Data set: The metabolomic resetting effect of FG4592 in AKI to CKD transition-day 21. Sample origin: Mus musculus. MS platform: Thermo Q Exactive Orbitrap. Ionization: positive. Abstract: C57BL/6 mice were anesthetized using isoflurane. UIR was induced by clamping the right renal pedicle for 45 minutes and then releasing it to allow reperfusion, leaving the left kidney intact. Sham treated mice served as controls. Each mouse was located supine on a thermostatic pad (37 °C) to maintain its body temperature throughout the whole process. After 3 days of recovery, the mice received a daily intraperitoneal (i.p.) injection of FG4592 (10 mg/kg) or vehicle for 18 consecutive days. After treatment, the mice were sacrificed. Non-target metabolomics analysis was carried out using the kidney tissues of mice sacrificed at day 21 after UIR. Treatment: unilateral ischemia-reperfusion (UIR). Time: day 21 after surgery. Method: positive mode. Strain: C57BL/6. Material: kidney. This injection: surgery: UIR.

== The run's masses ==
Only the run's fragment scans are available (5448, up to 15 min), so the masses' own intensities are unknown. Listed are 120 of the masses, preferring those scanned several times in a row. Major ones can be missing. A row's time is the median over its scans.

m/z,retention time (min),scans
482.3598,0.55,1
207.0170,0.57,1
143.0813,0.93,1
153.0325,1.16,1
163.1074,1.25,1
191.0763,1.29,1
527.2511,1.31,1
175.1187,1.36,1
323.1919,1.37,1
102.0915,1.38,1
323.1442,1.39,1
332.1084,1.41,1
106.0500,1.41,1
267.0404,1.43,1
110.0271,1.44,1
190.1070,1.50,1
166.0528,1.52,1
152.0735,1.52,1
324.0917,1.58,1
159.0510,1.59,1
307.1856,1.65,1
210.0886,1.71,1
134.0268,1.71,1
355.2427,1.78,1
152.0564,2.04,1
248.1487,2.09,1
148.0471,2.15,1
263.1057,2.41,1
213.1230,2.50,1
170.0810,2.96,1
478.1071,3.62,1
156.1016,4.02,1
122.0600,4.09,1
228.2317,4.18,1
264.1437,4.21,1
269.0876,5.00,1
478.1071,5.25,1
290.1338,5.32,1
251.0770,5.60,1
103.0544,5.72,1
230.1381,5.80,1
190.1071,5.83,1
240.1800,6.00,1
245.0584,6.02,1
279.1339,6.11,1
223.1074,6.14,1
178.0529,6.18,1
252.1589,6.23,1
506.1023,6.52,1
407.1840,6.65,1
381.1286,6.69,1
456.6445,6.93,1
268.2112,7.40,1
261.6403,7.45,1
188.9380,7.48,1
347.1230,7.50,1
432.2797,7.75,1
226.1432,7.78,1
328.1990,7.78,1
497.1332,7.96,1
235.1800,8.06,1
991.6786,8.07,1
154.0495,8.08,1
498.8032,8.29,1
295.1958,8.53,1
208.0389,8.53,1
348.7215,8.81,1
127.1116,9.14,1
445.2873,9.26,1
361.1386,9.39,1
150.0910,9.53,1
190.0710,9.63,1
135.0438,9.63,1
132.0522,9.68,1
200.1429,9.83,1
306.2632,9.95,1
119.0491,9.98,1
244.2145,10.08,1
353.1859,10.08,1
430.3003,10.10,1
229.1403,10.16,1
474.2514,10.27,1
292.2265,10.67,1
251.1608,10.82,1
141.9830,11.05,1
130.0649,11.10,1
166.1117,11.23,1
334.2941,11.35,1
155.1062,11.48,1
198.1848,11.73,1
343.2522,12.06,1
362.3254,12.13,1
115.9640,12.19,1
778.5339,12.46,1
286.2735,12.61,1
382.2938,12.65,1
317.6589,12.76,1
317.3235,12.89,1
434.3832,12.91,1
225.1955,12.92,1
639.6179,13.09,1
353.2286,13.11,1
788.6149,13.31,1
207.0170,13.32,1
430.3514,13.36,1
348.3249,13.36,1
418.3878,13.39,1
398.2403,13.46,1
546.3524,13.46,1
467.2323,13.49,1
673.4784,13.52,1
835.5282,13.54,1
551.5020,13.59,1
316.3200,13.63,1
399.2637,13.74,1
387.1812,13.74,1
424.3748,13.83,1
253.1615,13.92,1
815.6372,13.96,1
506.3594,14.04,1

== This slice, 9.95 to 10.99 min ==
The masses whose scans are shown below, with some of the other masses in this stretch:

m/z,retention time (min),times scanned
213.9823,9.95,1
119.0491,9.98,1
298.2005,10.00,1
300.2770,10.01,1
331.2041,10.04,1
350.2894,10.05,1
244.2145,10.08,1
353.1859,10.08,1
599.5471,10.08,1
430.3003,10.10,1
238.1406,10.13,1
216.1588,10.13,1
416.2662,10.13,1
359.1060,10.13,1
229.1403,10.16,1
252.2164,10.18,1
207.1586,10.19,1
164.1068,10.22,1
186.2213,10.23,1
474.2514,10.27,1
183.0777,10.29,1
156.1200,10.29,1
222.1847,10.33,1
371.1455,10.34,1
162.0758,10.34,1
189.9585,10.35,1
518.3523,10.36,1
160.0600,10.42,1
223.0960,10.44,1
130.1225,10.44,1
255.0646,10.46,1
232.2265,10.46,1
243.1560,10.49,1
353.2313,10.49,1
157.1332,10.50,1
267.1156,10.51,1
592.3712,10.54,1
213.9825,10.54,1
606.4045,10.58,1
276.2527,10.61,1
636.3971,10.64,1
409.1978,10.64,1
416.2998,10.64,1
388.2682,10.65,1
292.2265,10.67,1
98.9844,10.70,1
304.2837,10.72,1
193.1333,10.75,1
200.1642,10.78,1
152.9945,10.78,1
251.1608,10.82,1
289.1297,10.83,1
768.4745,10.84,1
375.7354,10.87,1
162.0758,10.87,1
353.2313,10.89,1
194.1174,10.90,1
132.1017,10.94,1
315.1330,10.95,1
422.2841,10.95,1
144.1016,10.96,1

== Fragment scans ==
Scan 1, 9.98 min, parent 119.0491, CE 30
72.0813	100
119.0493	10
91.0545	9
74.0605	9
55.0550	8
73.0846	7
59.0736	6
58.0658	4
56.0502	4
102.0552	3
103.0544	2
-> Ion formula probably C8H7O+. Much of the strong signal is not assigned to this ion. The spectrum may be mixed.

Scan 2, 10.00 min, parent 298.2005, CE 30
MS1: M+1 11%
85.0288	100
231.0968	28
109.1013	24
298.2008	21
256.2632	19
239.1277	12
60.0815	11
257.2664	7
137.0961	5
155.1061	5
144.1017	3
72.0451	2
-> Lipid: CAR 9:2 (C16H27NO4, [M+H]+). The chain is known only by its carbons and double bonds.
Peak assignments: 60.0815: C3H10N+ | 85.0288: C4H5O2+ | 109.1013: C8H13+ | 137.0961: C9H13O+ | 155.1061: C9H15O2+ | 239.1277: C13H19O4+ loss of C3H9N | 298.2008: precursor

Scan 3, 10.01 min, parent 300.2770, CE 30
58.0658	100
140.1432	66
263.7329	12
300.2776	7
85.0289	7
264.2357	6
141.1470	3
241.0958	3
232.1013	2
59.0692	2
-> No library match. Formula: undetermined. Small ions: 85.0289 C4H5O2+.

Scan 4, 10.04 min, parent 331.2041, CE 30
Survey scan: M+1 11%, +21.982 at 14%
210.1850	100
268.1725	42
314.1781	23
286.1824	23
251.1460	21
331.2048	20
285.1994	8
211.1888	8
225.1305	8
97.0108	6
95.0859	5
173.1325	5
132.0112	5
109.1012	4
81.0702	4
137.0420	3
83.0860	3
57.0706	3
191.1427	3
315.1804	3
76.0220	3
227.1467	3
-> Composition C16H31N2O3S+; not identified further. Confidence 0.96.
Peak assignments: 81.0702: C6H9+ | 95.0859: C7H11+ | 97.0108: C5H5S+ | 109.1012: C8H13+ | 132.0112: C4H6NO2S+ | 173.1325: C13H17+ | 210.1850: C13H24NO+ | 225.1305: C13H21OS+ | 251.1460: C15H23OS+ | 268.1725: C15H26NOS+ loss of CH5NO2 | 285.1994: C15H29N2OS+ loss of CH2O2 | 314.1781: C16H28NO3S+ loss of NH3 | 331.2048: precursor

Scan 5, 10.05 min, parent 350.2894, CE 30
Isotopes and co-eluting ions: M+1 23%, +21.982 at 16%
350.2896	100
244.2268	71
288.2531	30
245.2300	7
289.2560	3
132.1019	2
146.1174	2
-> Composition C18H40NO5+; not identified further. Confidence 0.91.
Peak assignments: 244.2268: C14H30NO2+ | 288.2531: C16H34NO3+ loss of C2H6O2 | 350.2896: precursor

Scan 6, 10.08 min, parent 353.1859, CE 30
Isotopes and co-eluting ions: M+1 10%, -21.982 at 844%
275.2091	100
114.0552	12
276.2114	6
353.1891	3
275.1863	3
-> Composition C16H30N2NaO3S+; not identified further. Confidence 0.94. Class: Carboxylic acids and derivatives. This ion alone may not settle the call.
Peak assignments: 114.0552: C5H8NO2+ | 275.2091: C15H28N2NaO+ loss of CH2O2S | 353.1891: precursor

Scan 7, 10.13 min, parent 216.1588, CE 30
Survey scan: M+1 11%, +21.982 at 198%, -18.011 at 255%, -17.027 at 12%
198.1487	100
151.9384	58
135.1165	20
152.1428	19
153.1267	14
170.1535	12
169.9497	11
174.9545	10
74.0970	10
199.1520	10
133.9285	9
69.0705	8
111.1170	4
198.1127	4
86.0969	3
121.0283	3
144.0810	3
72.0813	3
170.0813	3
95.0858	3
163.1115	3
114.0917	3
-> C11H22NO3+; most likely C11H21NO3 as [M+H]+. No structure assigned. Confidence 0.90.
Peak assignments: 69.0705: C5H9+ | 74.0970: C4H12N+ | 111.1170: C8H15+ | 135.1165: C10H15+ | 152.1428: C10H18N+ loss of CH2O2 + H2O | 153.1267: C10H17O+ loss of CH5NO2 | 170.1535: C10H20NO+ loss of CH2O2 | 198.1487: C11H20NO2+ loss of H2O
Candidates for C11H21NO3 [M+H]+, with the chance of each: 11-amino-11-oxoundecanoic acid, NC(=O)CCCCCCCCCC(=O)O (in silico), p=12% | something else, p=88%

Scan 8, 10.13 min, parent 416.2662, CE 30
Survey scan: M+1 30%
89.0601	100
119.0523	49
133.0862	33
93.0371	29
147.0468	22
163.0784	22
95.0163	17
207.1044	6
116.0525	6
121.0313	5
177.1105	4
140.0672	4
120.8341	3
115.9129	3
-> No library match. Formula: undetermined. Small ions: 133.0862 C6H13O3+, 89.0601 C4H9O2+.

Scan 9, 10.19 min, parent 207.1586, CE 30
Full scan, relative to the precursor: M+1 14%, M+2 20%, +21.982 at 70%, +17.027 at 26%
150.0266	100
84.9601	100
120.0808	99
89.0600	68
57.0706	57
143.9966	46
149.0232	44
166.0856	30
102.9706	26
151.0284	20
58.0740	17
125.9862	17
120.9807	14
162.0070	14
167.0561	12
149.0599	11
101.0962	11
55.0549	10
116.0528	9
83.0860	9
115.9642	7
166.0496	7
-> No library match. Formula: undetermined. Small ions: 120.0808 C8H10N+, 101.0962 C6H13O+, 89.0600 C4H9O2+.

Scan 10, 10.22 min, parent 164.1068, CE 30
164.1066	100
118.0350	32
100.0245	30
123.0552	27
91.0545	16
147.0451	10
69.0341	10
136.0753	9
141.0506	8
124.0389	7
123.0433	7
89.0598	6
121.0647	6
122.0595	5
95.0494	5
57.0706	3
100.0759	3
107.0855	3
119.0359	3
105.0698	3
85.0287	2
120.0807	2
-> Ion formula probably C10H14NO+. This spectrum alone may not be enough to confirm it. The spectrum may be mixed.

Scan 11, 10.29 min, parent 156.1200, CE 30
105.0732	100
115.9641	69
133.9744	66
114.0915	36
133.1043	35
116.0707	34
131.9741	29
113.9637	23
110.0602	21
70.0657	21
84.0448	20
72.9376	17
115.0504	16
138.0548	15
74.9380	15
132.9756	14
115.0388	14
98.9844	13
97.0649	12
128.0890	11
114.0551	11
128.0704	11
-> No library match. Formula: undetermined. The spectrum may be mixed.

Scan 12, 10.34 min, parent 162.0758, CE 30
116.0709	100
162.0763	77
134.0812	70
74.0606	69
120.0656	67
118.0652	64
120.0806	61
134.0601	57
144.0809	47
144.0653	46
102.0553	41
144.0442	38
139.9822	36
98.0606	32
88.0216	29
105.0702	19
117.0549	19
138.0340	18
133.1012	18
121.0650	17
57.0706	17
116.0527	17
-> C6H12NO4+; most likely C6H11NO4 as [M+H]+. No structure assigned. The spectrum may be mixed.

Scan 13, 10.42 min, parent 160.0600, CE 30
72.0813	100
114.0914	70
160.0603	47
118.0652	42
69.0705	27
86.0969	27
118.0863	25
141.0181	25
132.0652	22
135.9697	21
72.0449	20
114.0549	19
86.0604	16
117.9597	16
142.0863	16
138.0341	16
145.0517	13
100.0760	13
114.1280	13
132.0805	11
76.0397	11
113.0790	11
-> Ion formula probably C6H10NO4+. The spectrum may be mixed.

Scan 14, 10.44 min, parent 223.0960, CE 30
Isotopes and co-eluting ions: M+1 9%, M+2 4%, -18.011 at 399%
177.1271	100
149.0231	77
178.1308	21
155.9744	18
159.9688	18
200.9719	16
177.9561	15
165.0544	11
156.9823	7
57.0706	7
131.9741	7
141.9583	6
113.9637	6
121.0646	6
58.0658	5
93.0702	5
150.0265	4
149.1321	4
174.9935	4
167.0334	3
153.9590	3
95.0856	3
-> Ion formula probably C12H15O4+. Much of the strong signal is not assigned to this ion.

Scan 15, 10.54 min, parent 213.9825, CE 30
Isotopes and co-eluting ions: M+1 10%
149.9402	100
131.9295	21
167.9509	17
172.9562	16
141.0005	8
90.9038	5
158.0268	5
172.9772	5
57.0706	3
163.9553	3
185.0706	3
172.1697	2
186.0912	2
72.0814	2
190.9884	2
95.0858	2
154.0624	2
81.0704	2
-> Likely iron adduct ion: FeC6H9N3Cl+. Confidence 0.69.

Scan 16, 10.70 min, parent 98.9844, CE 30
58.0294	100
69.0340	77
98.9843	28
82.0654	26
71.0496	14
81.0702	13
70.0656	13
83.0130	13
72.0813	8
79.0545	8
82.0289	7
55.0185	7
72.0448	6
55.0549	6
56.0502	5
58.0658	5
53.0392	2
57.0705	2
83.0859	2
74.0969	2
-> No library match. Formula: undetermined. The spectrum may be mixed.

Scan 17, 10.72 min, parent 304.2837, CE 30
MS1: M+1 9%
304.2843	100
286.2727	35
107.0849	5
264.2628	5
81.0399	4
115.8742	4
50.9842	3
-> Composition C17H38NO3+; not identified further. This scan alone may not settle the call.

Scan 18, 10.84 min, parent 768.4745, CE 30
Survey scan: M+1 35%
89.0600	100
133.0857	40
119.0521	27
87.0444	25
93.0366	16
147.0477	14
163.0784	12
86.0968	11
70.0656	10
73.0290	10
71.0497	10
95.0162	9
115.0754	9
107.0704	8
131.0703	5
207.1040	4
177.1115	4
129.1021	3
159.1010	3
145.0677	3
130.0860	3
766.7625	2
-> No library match. Formula: undetermined. Small ions: 133.0857 C6H13O3+, 115.0754 C6H11O2+, 107.0704 C4H11O3+, 89.0600 C4H9O2+, 87.0444 C4H7O2+, 86.0968 C5H12N+, 73.0290 C3H5O2+, 71.0497 C4H7O+, 70.0656 C4H8N+.

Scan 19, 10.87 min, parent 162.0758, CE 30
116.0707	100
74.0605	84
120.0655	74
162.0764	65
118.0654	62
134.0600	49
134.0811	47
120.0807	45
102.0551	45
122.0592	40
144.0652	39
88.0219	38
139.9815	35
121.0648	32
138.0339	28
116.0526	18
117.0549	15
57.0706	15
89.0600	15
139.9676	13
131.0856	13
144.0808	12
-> C6H12NO4+; most likely C6H11NO4 as [M+H]+. No structure assigned. Confidence 0.93.
Peak assignments: 57.0706: C4H9+ | 74.0605: C3H8NO+ loss of C3H4O3 | 89.0600: C4H9O2+ loss of C2H3NO2 | 102.0551: C4H8NO2+ loss of C2H4O2 | 116.0707: C5H10NO2+ loss of CH2O2 | 117.0549: C5H9O3+ loss of CH3NO | 120.0655: C4H10NO3+ loss of C2H2O | 134.0811: C5H12NO3+ loss of CO | 144.0652: C6H10NO3+ loss of H2O | 162.0764: precursor

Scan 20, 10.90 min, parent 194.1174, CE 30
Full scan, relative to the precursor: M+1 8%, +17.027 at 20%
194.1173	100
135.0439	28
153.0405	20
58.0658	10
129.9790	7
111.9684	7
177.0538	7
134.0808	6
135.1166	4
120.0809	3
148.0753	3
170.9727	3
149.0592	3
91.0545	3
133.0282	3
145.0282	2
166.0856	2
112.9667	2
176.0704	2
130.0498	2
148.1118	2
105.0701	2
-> Composition C11H16NO2+; not identified further. Confidence 0.91.
Peak assignments: 58.0658: C3H8N+ | 91.0545: C7H7+ | 105.0701: C8H9+ loss of C3H7NO2 | 120.0809: C8H10N+ loss of C3H6O2 | 135.0439: C8H7O2+ loss of C3H9N | 135.1166: C10H15+ loss of CHNO2 | 148.0753: C9H10NO+ loss of C2H6O | 148.1118: C10H14N+ loss of CH2O2 | 149.0592: C9H9O2+ loss of C2H7N | 166.0856: C9H12NO2+ loss of C2H4 | 194.1173: precursor

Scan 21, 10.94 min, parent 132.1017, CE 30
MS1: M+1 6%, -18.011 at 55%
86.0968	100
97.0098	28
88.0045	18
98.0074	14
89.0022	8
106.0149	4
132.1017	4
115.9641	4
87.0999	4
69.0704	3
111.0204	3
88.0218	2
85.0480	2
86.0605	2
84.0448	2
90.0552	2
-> C6H14NO2+; most likely C6H13NO2 as [M+H]+. No structure assigned. Confidence 0.98.
Peak assignments: 86.0968: C5H12N+ loss of CH2O2 | 132.1017: precursor
Candidates for C6H13NO2 [M+H]+, with the chance of each: Leucine, CC(C)CC(N)C(=O)O, p=7% | Isoleucine, CCC(C)C(N)C(=O)O, p=6% | Norleucine, CCCCC(N)C(=O)O, p=4% | something else, p=83%

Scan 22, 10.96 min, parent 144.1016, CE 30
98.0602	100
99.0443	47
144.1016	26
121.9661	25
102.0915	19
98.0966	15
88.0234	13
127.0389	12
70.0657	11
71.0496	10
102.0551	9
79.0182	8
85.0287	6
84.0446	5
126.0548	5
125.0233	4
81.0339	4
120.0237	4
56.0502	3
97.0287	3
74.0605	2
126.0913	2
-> Composition C7H14NO2+; not identified further. Confidence 0.99.
Peak assignments: 70.0657: C4H8N+ loss of C3H6O2 | 71.0496: C4H7O+ loss of C3H7NO | 79.0182: C5H3O+ | 84.0446: C4H6NO+ loss of C3H8O | 85.0287: C4H5O2+ loss of C3H9N | 98.0602: C5H8NO+ loss of C2H6O | 98.0966: C6H12N+ loss of CH2O2 | 99.0443: C5H7O2+ loss of C2H7N | 102.0551: C4H8NO2+ loss of C3H6 | 102.0915: C5H12NO+ loss of C2H2O | 144.1016: precursor

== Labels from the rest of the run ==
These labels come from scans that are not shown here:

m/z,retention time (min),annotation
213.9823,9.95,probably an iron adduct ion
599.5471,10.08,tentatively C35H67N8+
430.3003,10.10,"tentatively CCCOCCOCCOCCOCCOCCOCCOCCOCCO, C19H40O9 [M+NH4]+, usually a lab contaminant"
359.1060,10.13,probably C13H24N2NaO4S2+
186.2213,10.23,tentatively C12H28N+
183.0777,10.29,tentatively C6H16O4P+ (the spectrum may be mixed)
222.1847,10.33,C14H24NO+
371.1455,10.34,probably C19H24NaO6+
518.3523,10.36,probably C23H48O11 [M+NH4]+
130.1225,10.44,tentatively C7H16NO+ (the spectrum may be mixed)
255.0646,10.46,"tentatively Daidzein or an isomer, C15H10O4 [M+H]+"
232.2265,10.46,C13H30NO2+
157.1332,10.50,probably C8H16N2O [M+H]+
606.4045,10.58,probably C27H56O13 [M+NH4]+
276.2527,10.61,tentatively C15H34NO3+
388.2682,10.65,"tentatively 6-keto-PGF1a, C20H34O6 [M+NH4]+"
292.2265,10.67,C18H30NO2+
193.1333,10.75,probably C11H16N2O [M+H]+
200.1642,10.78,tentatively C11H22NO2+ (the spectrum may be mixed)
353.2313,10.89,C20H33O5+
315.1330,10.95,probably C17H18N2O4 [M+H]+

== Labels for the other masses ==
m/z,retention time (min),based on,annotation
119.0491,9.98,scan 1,tentatively C8H7O+ (the spectrum may be mixed)
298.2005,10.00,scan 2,"CAR 9:2, C16H27NO4 [M+H]+"
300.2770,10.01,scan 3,unlabelled
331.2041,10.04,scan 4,C16H31N2O3S+
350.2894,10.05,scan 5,C18H40NO5+
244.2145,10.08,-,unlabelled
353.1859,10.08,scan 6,probably C16H30N2NaO3S+
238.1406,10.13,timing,probably [M+Na]+ of the molecule that gives 216.1588 (C11H21NO3)
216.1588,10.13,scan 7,probably C11H21NO3 [M+H]+
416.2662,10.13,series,"likely an ethoxylated polymer, one of a series 44.026 Da apart in neutral mass"
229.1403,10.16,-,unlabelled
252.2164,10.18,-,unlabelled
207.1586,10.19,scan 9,unlabelled
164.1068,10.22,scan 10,tentatively C10H14NO+ (the spectrum may be mixed)
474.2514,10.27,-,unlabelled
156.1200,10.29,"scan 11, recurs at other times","unlabelled (perhaps background, or a peak's tail)"
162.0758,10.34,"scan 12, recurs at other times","probably C6H11NO4 [M+H]+ (the spectrum may be mixed) (perhaps background, or a peak's tail)"
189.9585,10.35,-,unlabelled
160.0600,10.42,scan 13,tentatively C6H10NO4+ (the spectrum may be mixed)
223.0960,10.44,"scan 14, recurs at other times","tentatively C12H15O4+ (the spectrum may be mixed) (perhaps background, or a peak's tail)"
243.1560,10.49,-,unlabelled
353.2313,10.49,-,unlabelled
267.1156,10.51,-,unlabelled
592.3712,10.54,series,"likely an ethoxylated polymer, one of a series 44.026 Da apart in neutral mass"
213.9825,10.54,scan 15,probably an iron adduct ion
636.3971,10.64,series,"likely an ethoxylated polymer, one of a series 44.026 Da apart in neutral mass"
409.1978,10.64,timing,probably [M+K]+ of the molecule that gives 388.2682 (tentatively 6-keto-PGF1a)
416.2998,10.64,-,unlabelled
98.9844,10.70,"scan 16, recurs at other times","unlabelled (perhaps background, or a peak's tail)"
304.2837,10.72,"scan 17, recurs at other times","probably C17H38NO3+ (perhaps background, or a peak's tail)"
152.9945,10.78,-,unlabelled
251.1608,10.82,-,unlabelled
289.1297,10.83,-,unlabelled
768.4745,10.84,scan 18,unlabelled
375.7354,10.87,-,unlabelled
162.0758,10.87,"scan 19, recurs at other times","probably C6H11NO4 [M+H]+ (perhaps background, or a peak's tail)"
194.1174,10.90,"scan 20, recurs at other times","C11H16NO2+ (perhaps background, or a peak's tail)"
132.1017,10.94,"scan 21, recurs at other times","probably C6H13NO2 [M+H]+ (perhaps background, or a peak's tail)"
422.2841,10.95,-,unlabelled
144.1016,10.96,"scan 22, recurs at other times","C7H14NO2+ (perhaps background, or a peak's tail)"

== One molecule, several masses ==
- At 10.13 min, 2 masses probably come from one molecule, C11H21NO3: 216.1588 [M+H]+ and 238.1406 [M+Na]+.
- At 10.65 min, 2 masses probably come from one molecule, tentatively 6-keto-PGF1a (C20H34O6): 388.2682 [M+NH4]+ and 409.1978 [M+K]+.